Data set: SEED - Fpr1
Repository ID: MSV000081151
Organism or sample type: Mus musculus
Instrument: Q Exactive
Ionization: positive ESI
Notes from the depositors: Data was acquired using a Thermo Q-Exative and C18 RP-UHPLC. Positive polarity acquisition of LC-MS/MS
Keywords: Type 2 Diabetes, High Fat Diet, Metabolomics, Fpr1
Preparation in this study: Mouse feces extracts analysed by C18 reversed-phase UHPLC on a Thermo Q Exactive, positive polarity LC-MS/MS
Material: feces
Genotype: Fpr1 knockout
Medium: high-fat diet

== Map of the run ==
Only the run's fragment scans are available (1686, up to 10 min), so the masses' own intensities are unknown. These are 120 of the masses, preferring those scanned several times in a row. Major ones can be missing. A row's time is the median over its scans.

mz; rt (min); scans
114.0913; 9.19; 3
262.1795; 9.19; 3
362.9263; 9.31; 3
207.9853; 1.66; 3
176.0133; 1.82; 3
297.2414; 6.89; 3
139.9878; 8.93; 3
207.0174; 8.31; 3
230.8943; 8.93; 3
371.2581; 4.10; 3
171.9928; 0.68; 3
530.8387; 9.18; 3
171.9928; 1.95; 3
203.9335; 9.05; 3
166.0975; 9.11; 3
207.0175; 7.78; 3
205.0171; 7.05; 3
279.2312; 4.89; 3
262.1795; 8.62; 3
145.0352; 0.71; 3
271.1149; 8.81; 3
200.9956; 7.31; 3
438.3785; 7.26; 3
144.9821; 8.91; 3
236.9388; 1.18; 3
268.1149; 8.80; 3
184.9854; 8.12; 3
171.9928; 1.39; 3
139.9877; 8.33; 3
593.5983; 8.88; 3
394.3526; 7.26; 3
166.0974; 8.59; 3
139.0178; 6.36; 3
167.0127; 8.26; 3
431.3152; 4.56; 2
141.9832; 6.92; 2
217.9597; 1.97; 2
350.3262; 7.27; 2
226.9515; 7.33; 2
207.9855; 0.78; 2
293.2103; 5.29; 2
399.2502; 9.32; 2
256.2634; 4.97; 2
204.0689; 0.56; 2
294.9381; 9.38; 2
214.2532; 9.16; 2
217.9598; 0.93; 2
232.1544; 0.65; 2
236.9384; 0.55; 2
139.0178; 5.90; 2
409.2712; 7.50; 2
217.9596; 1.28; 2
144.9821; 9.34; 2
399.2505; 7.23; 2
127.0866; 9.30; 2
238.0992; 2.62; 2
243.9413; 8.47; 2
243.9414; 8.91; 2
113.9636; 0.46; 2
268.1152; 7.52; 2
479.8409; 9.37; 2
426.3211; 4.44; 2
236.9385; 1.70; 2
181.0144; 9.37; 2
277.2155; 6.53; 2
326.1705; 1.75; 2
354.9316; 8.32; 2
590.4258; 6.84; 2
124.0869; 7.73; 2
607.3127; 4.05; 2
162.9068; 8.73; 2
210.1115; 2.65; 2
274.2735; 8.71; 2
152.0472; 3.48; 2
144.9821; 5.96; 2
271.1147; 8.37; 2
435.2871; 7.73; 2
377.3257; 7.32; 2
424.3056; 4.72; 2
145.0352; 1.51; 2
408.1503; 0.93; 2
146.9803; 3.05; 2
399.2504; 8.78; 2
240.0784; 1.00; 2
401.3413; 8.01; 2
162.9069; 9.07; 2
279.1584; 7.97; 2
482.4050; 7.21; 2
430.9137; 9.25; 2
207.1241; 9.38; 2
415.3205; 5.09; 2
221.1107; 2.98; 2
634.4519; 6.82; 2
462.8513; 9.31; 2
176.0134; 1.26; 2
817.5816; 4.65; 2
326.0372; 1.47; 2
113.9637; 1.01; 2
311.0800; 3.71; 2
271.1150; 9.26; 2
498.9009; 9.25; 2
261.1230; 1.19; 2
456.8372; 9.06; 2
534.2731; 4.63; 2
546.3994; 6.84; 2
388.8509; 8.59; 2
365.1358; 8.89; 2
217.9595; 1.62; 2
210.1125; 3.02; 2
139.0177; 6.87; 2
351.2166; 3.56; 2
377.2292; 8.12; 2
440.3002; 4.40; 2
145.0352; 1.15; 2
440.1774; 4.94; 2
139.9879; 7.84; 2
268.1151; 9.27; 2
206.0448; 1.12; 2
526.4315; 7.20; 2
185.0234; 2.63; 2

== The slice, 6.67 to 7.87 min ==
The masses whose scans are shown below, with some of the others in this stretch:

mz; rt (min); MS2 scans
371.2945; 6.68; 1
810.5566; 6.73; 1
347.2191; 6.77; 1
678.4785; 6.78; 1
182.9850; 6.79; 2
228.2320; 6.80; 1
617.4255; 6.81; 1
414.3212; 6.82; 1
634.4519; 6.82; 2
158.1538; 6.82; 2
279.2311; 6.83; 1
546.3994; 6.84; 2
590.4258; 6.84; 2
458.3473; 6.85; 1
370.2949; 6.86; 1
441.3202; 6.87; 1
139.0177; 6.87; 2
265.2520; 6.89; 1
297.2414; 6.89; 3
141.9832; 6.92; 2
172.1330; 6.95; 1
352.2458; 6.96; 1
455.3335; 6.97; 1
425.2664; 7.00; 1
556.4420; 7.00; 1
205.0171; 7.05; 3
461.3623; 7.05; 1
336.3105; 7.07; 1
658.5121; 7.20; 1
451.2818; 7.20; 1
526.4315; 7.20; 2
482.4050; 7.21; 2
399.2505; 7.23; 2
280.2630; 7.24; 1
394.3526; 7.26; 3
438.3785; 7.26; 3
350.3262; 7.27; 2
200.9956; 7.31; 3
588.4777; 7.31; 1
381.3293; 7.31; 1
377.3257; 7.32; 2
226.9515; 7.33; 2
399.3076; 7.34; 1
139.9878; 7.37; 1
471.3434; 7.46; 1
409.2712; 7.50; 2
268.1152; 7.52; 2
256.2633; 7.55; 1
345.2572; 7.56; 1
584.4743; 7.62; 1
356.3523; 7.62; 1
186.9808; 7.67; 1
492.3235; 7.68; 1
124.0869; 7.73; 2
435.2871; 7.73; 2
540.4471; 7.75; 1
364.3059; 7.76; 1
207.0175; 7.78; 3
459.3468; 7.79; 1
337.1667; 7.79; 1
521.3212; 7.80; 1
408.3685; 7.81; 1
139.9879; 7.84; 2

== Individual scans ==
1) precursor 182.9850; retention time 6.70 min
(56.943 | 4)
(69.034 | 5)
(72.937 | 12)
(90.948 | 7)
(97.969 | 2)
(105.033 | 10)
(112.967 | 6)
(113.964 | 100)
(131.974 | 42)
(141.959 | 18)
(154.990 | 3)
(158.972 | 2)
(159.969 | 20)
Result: Likely inorganic or metal-containing ion.

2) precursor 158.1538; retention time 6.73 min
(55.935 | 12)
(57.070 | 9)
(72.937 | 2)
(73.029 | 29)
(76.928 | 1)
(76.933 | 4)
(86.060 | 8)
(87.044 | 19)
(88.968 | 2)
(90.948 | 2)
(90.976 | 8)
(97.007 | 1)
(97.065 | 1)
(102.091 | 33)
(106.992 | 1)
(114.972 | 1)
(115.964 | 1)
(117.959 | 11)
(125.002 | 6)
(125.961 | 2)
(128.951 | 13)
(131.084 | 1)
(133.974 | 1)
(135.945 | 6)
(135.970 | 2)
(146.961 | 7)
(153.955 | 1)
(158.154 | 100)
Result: Likely formula C9H19NO ([M+H]+, ion C9H20NO+).

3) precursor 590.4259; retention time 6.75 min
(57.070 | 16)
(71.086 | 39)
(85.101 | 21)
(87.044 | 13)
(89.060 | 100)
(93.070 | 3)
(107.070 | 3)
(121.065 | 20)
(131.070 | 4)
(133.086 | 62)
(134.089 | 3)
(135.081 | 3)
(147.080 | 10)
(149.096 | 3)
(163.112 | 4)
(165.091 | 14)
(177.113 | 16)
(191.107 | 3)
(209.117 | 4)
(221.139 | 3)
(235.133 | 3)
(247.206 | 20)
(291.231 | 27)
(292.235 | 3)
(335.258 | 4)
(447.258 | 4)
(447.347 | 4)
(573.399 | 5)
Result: [M+NH4]+ of C31H56O9; a weak lead is CCCCCCCCCc1ccc(OCCOCCOCCOCCOCCOCCOCCOCCO)cc1 or something close to it. Likely class: Phenol ethers.
Assigned peaks: m/z 573.399 C31H57O9+ (loss of NH3) | m/z 447.258 C22H39O9+ | m/z 291.231 C19H31O2+ | m/z 247.206 C17H27O+ | m/z 165.091 C10H13O2+ | m/z 163.112 C11H15O+ | m/z 147.080 C10H11O+ | m/z 131.070 C6H11O3+ | m/z 121.065 C8H9O+ | m/z 87.044 C4H7O2+ | m/z 85.101 C6H13+ | m/z 71.086 C5H11+ | m/z 57.070 C4H9+
Possible structures for C31H56O9 [M+NH4]+ (probability): CCCCCCCCCc1ccc(OCCOCCOCCOCCOCCOCCOCCOCCO)cc1 (0.30) | CCCCCCC(C)(C)c1ccc(OCCOCCOCCOCCOCCOCCOCCOCCO)cc1 (0.20) | none of these (0.50)

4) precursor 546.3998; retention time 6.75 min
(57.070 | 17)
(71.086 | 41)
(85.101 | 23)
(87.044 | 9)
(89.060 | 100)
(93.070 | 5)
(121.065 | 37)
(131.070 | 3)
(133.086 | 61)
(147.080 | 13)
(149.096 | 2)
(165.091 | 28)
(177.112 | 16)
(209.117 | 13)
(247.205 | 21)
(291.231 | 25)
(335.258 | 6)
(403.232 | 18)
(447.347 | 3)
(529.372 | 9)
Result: [M+NH4]+ of C29H52O8; a weak lead is CCCCCCCCCc1ccc(OCCOCCOCCOCCOCCOCCOCCO)cc1 or something close to it. Likely class: Benzene and substituted derivatives.
Assigned peaks: m/z 529.372 C29H53O8+ (loss of NH3) | m/z 403.232 C20H35O8+ | m/z 291.231 C19H31O2+ | m/z 247.205 C17H27O+ | m/z 209.117 C12H17O3+ | m/z 165.091 C10H13O2+ | m/z 147.080 C10H11O+ | m/z 121.065 C8H9O+ | m/z 93.070 C7H9+ | m/z 87.044 C4H7O2+ | m/z 85.101 C6H13+ | m/z 71.086 C5H11+ | m/z 57.070 C4H9+
Possible structures for C29H52O8 [M+NH4]+ (probability): CCCCCCCCCc1ccc(OCCOCCOCCOCCOCCOCCOCCO)cc1 (0.22) | CCCCCCC(C)(C)c1ccc(OCCOCCOCCOCCOCCOCCOCCO)cc1 (0.18) | none of these (0.60)

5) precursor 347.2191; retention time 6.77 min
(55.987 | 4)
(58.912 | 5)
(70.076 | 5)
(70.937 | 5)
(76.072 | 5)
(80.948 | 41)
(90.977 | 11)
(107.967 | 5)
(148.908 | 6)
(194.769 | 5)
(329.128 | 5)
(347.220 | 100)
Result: Tentative composition C19H32NaO4+. This ion alone may not settle the call.

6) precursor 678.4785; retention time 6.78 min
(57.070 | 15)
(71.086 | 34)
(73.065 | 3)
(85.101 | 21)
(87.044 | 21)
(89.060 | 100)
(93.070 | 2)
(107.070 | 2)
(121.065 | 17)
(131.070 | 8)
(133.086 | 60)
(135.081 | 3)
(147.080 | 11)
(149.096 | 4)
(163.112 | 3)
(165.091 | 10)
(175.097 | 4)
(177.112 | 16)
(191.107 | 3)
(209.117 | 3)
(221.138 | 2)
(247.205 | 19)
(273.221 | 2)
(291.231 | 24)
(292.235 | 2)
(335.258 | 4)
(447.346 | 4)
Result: [M+NH4]+ of C35H64O11; a weak lead is CCCCCCCCCc1ccc(OCCOCCOCCOCCOCCOCCOCCOCCOCCOCCO)cc1 or something close to it. Likely class: Phenol ethers.
Assigned peaks: m/z 335.258 C21H35O3+ | m/z 291.231 C19H31O2+ | m/z 247.205 C17H27O+ | m/z 177.112 C8H17O4+ | m/z 175.097 C8H15O4+ | m/z 165.091 C10H13O2+ | m/z 147.080 C10H11O+ | m/z 133.086 C6H13O3+ | m/z 131.070 C6H11O3+ | m/z 121.065 C8H9O+ | m/z 89.060 C4H9O2+ | m/z 87.044 C4H7O2+ | m/z 85.101 C6H13+ | m/z 71.086 C5H11+ | m/z 57.070 C4H9+
Possible structures for C35H64O11 [M+NH4]+ (probability): CCCCCCCCCc1ccc(OCCOCCOCCOCCOCCOCCOCCOCCOCCOCCO)cc1 (0.18) | CCCCCCC(C)(C)c1ccc(OCCOCCOCCOCCOCCOCCOCCOCCOCCOCCO)cc1 (0.14) | CC(C)CC(C)CC(C)c1ccc(OCCOCCOCCOCCOCCOCCOCCOCCOCCOCCO)cc1 (0.06) | none of these (0.62)

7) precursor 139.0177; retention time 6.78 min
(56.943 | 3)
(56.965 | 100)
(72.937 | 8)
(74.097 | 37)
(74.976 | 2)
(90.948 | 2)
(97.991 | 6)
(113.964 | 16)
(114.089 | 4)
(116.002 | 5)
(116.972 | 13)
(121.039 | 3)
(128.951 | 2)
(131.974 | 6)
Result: Likely inorganic or metal-containing ion.

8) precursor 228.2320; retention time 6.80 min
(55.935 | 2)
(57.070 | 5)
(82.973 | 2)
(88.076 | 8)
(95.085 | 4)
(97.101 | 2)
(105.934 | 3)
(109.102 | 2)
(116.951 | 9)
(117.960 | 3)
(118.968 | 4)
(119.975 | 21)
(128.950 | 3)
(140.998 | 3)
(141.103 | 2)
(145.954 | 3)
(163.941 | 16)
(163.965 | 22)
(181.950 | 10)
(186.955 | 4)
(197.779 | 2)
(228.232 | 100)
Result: Likely inorganic or metal-containing ion.

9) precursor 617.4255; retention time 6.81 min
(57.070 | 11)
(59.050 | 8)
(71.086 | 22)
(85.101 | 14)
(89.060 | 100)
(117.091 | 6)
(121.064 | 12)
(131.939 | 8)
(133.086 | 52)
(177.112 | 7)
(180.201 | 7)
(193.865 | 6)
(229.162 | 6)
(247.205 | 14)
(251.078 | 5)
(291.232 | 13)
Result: [M+H]+ of C33H60O10, probably Nonoxynol-9, CCCCCCCCCc1ccc(OCCOCCOCCOCCOCCOCCOCCOCCOCCO)cc1.
Assigned peaks: m/z 291.232 C19H31O2+ from *CCOCCOc1ccc(CCCCCCCCC)cc1 | m/z 247.205 C17H27O+ from *CCOc1ccc(CCCCCCCCC)cc1 | m/z 177.112 C8H17O4+ from *CCOCCOCCOCCO | m/z 133.086 C6H13O3+ from *CCOCCOCCO | m/z 121.064 C8H9O+ | m/z 117.091 C6H13O2+ | m/z 89.060 C4H9O2+ from *CCOCCO | m/z 85.101 C6H13+ from *CCCCCC | m/z 71.086 C5H11+ from *CCCCC | m/z 59.050 C3H7O+ | m/z 57.070 C4H9+ from *CCCC
Possible structures for C33H60O10 [M+H]+ (probability): Nonoxynol-9, CCCCCCCCCc1ccc(OCCOCCOCCOCCOCCOCCOCCOCCOCCO)cc1 (0.72) | CCC(C)CC(C)(CC)c1ccc(OCCOCCOCCOCCOCCOCCOCCOCCOCCO)cc1 (0.04) | none of these (0.24)

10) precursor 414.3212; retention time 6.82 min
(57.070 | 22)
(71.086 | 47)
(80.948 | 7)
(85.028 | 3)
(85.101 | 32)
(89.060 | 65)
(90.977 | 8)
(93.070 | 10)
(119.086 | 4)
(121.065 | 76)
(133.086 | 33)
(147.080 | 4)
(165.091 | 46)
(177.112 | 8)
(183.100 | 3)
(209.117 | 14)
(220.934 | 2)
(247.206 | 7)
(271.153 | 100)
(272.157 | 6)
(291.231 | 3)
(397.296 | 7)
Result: [M+NH4]+ of C23H40O5; a weak lead is nonoxynol 4, CCCCCCCCCc1ccc(OCCOCCOCCOCCO)cc1 or something close to it.
Assigned peaks: m/z 397.296 C23H41O5+ (loss of NH3) | m/z 271.153 C14H23O5+ | m/z 209.117 C12H17O3+ | m/z 165.091 C10H13O2+ | m/z 121.065 C8H9O+ | m/z 93.070 C7H9+ | m/z 85.101 C6H13+ | m/z 71.086 C5H11+ | m/z 57.070 C4H9+

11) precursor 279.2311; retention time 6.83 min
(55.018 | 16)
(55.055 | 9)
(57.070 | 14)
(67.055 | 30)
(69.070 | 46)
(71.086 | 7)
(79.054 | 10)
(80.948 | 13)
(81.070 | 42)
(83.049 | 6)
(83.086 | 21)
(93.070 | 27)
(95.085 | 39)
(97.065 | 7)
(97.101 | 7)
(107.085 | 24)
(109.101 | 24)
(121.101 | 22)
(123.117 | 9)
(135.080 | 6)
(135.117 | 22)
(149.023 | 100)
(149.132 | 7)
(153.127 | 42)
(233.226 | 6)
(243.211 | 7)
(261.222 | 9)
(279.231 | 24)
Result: The ion is C18H31O2+.
Assigned peaks: m/z 279.231 C18H31O2+ precursor | m/z 261.222 C18H29O+ (loss of H2O) | m/z 243.211 C18H27+ (loss of 2 H2O) | m/z 233.226 C17H29+ (loss of CH2O2) | m/z 153.127 C10H17O+ | m/z 149.132 C11H17+ | m/z 135.117 C10H15+ | m/z 135.080 C9H11O+ | m/z 123.117 C9H15+ | m/z 121.101 C9H13+ | m/z 109.101 C8H13+ | m/z 107.085 C8H11+ | m/z 97.101 C7H13+ | m/z 97.065 C6H9O+ | m/z 95.085 C7H11+ | m/z 93.070 C7H9+ | m/z 83.086 C6H11+ | m/z 83.049 C5H7O+ | m/z 81.070 C6H9+ | m/z 79.054 C6H7+ | m/z 71.086 C5H11+ | m/z 69.070 C5H9+ | m/z 67.055 C5H7+ | m/z 57.070 C4H9+ | m/z 55.055 C4H7+ | m/z 55.018 C3H3O+

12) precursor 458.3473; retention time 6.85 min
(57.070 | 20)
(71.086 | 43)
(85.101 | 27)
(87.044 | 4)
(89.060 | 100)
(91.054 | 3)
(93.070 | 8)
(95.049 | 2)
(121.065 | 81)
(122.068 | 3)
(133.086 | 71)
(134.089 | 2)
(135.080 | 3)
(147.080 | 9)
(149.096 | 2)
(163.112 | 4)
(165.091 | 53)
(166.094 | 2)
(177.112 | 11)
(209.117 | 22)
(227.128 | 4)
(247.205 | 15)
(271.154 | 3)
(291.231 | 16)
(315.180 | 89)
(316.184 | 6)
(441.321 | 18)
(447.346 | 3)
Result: Likely formula C25H44O6 ([M+NH4]+, ion C25H48NO6+). Likely class: Benzene and substituted derivatives.
Assigned peaks: m/z 441.321 C25H45O6+ (loss of NH3) | m/z 315.180 C16H27O6+ | m/z 247.205 C17H27O+ | m/z 209.117 C12H17O3+ | m/z 165.091 C10H13O2+ | m/z 147.080 C10H11O+ | m/z 121.065 C8H9O+ | m/z 93.070 C7H9+ | m/z 87.044 C4H7O2+ | m/z 85.101 C6H13+ | m/z 71.086 C5H11+ | m/z 57.070 C4H9+
Possible structures for C25H44O6 [M+NH4]+ (probability): CCCCCCC(C)(C)c1ccc(OCCOCCOCCOCCOCCO)cc1 (0.28) | CCCCCCCCCc1ccc(OCCOCCOCCOCCOCCO)cc1 (0.14) | none of these (0.58)

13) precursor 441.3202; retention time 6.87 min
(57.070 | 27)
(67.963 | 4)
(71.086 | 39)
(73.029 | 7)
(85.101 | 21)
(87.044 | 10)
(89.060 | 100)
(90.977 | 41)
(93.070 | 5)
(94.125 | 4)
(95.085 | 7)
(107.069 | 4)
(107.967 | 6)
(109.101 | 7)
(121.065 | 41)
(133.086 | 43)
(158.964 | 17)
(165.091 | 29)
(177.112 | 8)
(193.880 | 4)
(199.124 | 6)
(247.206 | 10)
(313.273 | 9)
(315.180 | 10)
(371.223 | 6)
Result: Elutes with scan 12, and together they fit one molecule, C25H44O6, as [M+NH4]+ there and [M+H]+ here. [M+H]+ of C25H44O6; a weak lead is CCCCCCCCCc1ccc(OCCOCCOCCOCCOCCO)cc1 or something close to it.
Assigned peaks: m/z 315.180 C16H27O6+ | m/z 313.273 C19H37O3+ | m/z 247.206 C17H27O+ | m/z 165.091 C10H13O2+ | m/z 121.065 C8H9O+ | m/z 109.101 C8H13+ | m/z 95.085 C7H11+ | m/z 93.070 C7H9+ | m/z 87.044 C4H7O2+ | m/z 85.101 C6H13+ | m/z 73.029 C3H5O2+ | m/z 71.086 C5H11+ | m/z 57.070 C4H9+
Possible structures for C25H44O6 [M+H]+ (probability): CCCCCCCCCc1ccc(OCCOCCOCCOCCOCCO)cc1 (0.28) | CCCCCCC(C)(C)c1ccc(OCCOCCOCCOCCOCCO)cc1 (0.14) | none of these (0.58)

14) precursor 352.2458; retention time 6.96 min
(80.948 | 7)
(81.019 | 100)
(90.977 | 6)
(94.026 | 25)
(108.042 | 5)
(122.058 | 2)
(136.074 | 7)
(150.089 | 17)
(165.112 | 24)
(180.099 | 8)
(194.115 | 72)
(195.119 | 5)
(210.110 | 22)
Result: Likely formula C18H35NO4 ([M+Na]+, ion C18H35NNaO4+).
Assigned peaks: m/z 210.110 C9H17NNaO3+ | m/z 194.115 C9H17NNaO2+ | m/z 180.099 C8H15NNaO2+ | m/z 165.112 C7H17O4+ | m/z 150.089 C7H13NNaO+ | m/z 136.074 C6H11NNaO+ | m/z 108.042 C4H7NNaO+ | m/z 94.026 C3H5NNaO+
Possible structures for C18H35NO4 [M+Na]+ (probability): CCCCCCCCC1OOC(CCCCCCCC(N)=O)O1 (in silico) (0.19) | none of these (0.81)

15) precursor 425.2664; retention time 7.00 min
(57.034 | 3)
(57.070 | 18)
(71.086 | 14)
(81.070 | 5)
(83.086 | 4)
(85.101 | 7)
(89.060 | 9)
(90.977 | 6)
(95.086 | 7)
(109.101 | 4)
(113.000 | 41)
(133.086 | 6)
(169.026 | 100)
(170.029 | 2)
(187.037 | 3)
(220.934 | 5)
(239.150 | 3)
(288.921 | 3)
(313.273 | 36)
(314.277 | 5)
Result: [M+H]+ of C20H41O7P; a weak lead is CCCCCCCCCCCCCCCC(=O)OCC(O)COP(=O)(O)OC or something close to it. Likely class: Glycerophospholipids.
Assigned peaks: m/z 313.273 C19H37O3+ | m/z 169.026 C4H10O5P+ | m/z 133.086 C6H13O3+ | m/z 113.000 CH6O4P+ | m/z 95.086 C7H11+ | m/z 89.060 C4H9O2+ | m/z 85.101 C6H13+ | m/z 81.070 C6H9+ | m/z 71.086 C5H11+ | m/z 57.070 C4H9+

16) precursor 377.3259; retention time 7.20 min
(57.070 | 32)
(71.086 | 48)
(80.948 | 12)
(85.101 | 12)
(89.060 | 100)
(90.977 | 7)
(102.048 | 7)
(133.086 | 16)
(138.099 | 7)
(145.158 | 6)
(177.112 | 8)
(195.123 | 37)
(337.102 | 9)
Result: [M+H]+ of C21H44O5; a weak lead is 2-[2-[2-(2-tridecoxyethoxy)ethoxy]ethoxy]ethanol, CCCCCCCCCCCCCOCCOCCOCCOCCO or something close to it.
Assigned peaks: m/z 195.123 C8H19O5+ | m/z 85.101 C6H13+ | m/z 71.086 C5H11+ | m/z 57.070 C4H9+

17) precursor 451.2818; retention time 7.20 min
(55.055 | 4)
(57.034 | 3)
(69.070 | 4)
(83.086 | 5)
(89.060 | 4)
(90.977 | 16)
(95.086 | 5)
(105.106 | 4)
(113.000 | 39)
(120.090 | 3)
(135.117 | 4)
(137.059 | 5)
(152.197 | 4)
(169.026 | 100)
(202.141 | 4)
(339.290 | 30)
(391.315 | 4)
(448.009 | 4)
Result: Likely formula C22H43O7P ([M+H]+, ion C22H44O7P+).
Assigned peaks: m/z 339.290 C21H39O3+ | m/z 169.026 C4H10O5P+ | m/z 137.059 C8H9O2+ | m/z 135.117 C10H15+ | m/z 113.000 CH6O4P+ | m/z 95.086 C7H11+ | m/z 89.060 C4H9O2+ | m/z 83.086 C6H11+ | m/z 69.070 C5H9+
Possible structures for C22H43O7P [M+H]+ (probability): CCCCCCCCC=CCCCCCCCC(=O)OCC(O)COP(=O)(O)OC (0.46) | CCCCCCCCC=CCCCCCCCC(=O)OC(CO)COP(=O)(O)OC (0.08) | CCCCCCCCC=CCCCCCCCC(=O)OCC(O)COCP(=O)(O)O (0.03) | none of these (0.43)

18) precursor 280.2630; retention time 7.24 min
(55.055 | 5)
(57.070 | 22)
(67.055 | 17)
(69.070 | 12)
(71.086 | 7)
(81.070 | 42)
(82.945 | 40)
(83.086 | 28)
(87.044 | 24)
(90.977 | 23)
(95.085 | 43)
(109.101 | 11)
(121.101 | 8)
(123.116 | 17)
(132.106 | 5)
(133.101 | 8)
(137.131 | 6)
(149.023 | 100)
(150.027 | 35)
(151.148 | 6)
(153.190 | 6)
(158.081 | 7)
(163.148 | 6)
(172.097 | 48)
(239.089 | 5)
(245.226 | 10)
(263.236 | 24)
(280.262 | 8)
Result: The ion is C18H34NO+. This scan alone may not settle the call. Some main peaks are unassigned, so the spectrum may be mixed.

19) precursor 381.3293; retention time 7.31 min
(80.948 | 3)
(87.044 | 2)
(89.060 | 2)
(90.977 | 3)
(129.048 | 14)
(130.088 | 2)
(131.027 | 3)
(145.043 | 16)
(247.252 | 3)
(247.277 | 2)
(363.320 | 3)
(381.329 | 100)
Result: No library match. No formula scored well. Mass differences fit H2O to 363.320. Fragments with one fitting formula: 89.060 C4H9O2+, 87.044 C4H7O2+.

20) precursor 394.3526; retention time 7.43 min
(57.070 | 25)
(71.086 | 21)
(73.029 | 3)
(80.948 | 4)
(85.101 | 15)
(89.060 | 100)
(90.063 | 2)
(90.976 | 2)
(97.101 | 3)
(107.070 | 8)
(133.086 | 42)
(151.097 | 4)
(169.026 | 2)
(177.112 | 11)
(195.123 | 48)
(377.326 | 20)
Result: This mass peaks at the same time as that of scan 16, and the two masses fit one molecule, C21H44O5, as [M+H]+ there and [M+NH4]+ here. So this ion is probably C21H48NO5+.
Assigned peaks: m/z 377.326 C21H45O5+ (loss of NH3) | m/z 195.123 C8H19O5+ | m/z 107.070 C4H11O3+ | m/z 85.101 C6H13+ | m/z 71.086 C5H11+ | m/z 57.070 C4H9+

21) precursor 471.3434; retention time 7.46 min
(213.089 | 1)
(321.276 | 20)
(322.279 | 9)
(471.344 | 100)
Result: Tentative composition C28H48NaO4+. This scan alone may not settle the call.
Assigned peaks: m/z 471.344 C28H48NaO4+ precursor | m/z 321.276 C19H38NaO2+ | m/z 213.089 C12H14NaO2+
Possible structures for C28H48O4 [M+Na]+ (probability): Typhasterol, CC(C)C(C)C(O)C(O)C(C)C1CCC2C3CC(=O)C4CC(O)CCC4(C)C3CCC12C (0.20) | none of these (0.80)

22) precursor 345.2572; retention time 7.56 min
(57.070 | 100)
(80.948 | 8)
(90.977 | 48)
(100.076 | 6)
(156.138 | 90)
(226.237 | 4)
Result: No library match. No formula scored well. Fragments with one fitting formula: 156.138 C9H18NO+, 100.076 C5H10NO+, 57.070 C4H9+.

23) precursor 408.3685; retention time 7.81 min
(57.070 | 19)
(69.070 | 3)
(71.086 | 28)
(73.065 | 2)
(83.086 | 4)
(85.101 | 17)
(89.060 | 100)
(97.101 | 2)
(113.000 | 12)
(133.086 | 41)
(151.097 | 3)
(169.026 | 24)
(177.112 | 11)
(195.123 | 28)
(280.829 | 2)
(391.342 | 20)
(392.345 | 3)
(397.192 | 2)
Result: [M+NH4]+ of C22H46O5; a weak lead is 2-[2-[2-(2-tetradecoxyethoxy)ethoxy]ethoxy]ethanol, CCCCCCCCCCCCCCOCCOCCOCCOCCO or something close to it. Likely class: Organooxygen compounds.
Assigned peaks: m/z 391.342 C22H47O5+ (loss of NH3) | m/z 195.123 C8H19O5+ | m/z 85.101 C6H13+ | m/z 71.086 C5H11+ | m/z 57.070 C4H9+

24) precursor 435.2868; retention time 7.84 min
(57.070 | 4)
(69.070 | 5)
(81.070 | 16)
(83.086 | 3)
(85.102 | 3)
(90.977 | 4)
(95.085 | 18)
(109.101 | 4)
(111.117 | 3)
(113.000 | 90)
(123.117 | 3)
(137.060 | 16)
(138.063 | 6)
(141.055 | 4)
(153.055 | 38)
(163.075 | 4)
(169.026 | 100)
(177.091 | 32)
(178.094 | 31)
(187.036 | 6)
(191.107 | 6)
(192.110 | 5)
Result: Likely formula C22H43O6P ([M+H]+, ion C22H44O6P+). This scan alone may not settle the call.
Assigned peaks: m/z 191.107 C12H15O2+ | m/z 187.036 C4H12O6P+ | m/z 177.091 C11H13O2+ | m/z 169.026 C4H10O5P+ | m/z 153.055 C8H9O3+ | m/z 141.055 C7H9O3+ | m/z 137.060 C8H9O2+ | m/z 113.000 CH6O4P+ | m/z 95.085 C7H11+ | m/z 81.070 C6H9+ | m/z 69.070 C5H9+
Possible structures for C22H43O6P [M+H]+ (probability): CCCCCCCCC=CCCCCCCC=COCC(O)COP(=O)(O)OC (in silico) (0.12) | none of these (0.88)

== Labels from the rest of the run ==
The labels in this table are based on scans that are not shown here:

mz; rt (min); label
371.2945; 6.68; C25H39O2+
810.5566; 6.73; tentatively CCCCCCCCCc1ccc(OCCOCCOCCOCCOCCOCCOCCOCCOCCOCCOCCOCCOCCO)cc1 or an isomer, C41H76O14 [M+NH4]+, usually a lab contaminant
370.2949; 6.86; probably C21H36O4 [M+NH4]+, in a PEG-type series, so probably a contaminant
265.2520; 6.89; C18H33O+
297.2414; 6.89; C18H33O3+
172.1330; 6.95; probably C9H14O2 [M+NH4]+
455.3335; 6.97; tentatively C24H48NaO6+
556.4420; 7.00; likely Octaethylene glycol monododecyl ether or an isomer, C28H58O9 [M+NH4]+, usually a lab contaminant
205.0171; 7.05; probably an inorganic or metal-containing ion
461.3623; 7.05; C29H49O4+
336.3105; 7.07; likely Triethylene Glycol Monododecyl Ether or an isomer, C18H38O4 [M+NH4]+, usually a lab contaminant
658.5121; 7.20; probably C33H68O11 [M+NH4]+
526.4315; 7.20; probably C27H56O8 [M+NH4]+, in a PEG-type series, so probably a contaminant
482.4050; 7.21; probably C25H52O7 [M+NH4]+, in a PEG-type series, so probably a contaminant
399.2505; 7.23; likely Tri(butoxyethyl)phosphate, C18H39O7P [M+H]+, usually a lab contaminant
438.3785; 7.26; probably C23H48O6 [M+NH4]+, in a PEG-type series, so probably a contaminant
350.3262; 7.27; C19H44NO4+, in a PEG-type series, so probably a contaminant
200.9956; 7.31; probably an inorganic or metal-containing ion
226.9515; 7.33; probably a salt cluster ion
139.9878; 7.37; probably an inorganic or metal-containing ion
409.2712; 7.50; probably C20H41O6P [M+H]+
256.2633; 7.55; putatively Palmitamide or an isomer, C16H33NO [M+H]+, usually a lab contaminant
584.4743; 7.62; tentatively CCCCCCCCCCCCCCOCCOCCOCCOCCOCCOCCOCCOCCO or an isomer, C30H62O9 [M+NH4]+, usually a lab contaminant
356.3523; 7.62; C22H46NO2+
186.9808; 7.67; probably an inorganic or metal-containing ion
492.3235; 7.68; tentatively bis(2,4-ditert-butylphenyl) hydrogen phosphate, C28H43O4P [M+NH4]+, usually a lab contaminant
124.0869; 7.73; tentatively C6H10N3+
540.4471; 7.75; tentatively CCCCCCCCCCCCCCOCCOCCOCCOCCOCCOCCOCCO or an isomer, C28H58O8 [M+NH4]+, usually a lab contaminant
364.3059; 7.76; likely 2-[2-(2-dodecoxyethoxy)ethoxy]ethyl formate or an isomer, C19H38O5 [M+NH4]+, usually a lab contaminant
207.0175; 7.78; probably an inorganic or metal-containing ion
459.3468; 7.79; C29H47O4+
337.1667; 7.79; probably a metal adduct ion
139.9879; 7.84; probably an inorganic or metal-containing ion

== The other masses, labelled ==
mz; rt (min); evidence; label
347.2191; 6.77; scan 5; tentatively C19H32NaO4+
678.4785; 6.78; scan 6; tentatively CCCCCCCCCc1ccc(OCCOCCOCCOCCOCCOCCOCCOCCOCCOCCO)cc1 or an isomer, C35H64O11 [M+NH4]+, usually a lab contaminant
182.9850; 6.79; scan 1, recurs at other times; probably an inorganic or metal-containing ion (perhaps background, or a peak's tail)
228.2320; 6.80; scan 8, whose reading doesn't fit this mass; no label
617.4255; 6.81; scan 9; likely Nonoxynol-9, C33H60O10 [M+H]+, usually a lab contaminant
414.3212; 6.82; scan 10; tentatively nonoxynol 4 or an isomer, C23H40O5 [M+NH4]+, usually a lab contaminant
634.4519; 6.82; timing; probably [M+NH4]+ of the molecule that gives 617.4255 (likely Nonoxynol-9), usually a lab contaminant
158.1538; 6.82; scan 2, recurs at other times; probably C9H19NO [M+H]+ (perhaps background, or a peak's tail)
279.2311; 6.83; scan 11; C18H31O2+
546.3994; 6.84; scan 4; tentatively CCCCCCCCCc1ccc(OCCOCCOCCOCCOCCOCCOCCO)cc1 or an isomer, C29H52O8 [M+NH4]+, usually a lab contaminant
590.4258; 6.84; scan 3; tentatively CCCCCCCCCc1ccc(OCCOCCOCCOCCOCCOCCOCCOCCO)cc1 or an isomer, C31H56O9 [M+NH4]+, usually a lab contaminant
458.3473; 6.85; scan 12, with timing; probably [M+NH4]+ of the molecule that gives 441.3202 (tentatively CCCCCCCCCc1ccc(OCCOCCOCCOCCOCCO)cc1 or an isomer), usually a lab contaminant
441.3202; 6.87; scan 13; tentatively CCCCCCCCCc1ccc(OCCOCCOCCOCCOCCO)cc1 or an isomer, C25H44O6 [M+H]+, usually a lab contaminant
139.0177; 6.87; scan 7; probably an inorganic or metal-containing ion
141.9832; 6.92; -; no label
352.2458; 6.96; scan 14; probably C18H35NO4 [M+Na]+
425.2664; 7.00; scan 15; tentatively CCCCCCCCCCCCCCCC(=O)OCC(O)COP(=O)(O)OC or an isomer, C20H41O7P [M+H]+
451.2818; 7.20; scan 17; probably C22H43O7P [M+H]+
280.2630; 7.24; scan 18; probably C18H34NO+ (the spectrum may be mixed)
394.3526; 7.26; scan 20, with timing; probably [M+NH4]+ of the molecule that gives 377.3257 (C21H44O5), usually a lab contaminant
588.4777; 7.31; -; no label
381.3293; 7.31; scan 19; no label
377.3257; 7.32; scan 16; tentatively 2-[2-[2-(2-tridecoxyethoxy)ethoxy]ethoxy]ethanol or an isomer, C21H44O5 [M+H]+, usually a lab contaminant
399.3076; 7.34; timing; probably [M+Na]+ of the molecule that gives 377.3257 (C21H44O5), usually a lab contaminant
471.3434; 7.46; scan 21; tentatively C28H48NaO4+
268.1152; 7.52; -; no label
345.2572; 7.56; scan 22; no label
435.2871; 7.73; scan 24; probably C22H43O6P [M+H]+
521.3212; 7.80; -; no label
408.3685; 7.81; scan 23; tentatively 2-[2-[2-(2-tetradecoxyethoxy)ethoxy]ethoxy]ethanol or an isomer, C22H46O5 [M+NH4]+, usually a lab contaminant

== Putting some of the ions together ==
- At 6.81 min, 2 masses probably come from one molecule, likely Nonoxynol-9 (C33H60O10), usually a lab contaminant: 617.4255 [M+H]+ and 634.4519 [M+NH4]+.
- At 6.87 min, 2 masses probably come from one molecule, tentatively CCCCCCCCCc1ccc(OCCOCCOCCOCCOCCO)cc1 or an isomer (C25H44O6), usually a lab contaminant: 441.3202 [M+H]+ and 458.3473 [M+NH4]+.
- At 7.32 min, 3 masses probably come from one molecule, tentatively 2-[2-[2-(2-tridecoxyethoxy)ethoxy]ethoxy]ethanol or an isomer (C21H44O5), usually a lab contaminant: 377.3257 [M+H]+, 399.3076 [M+Na]+ and 394.3526 [M+NH4]+.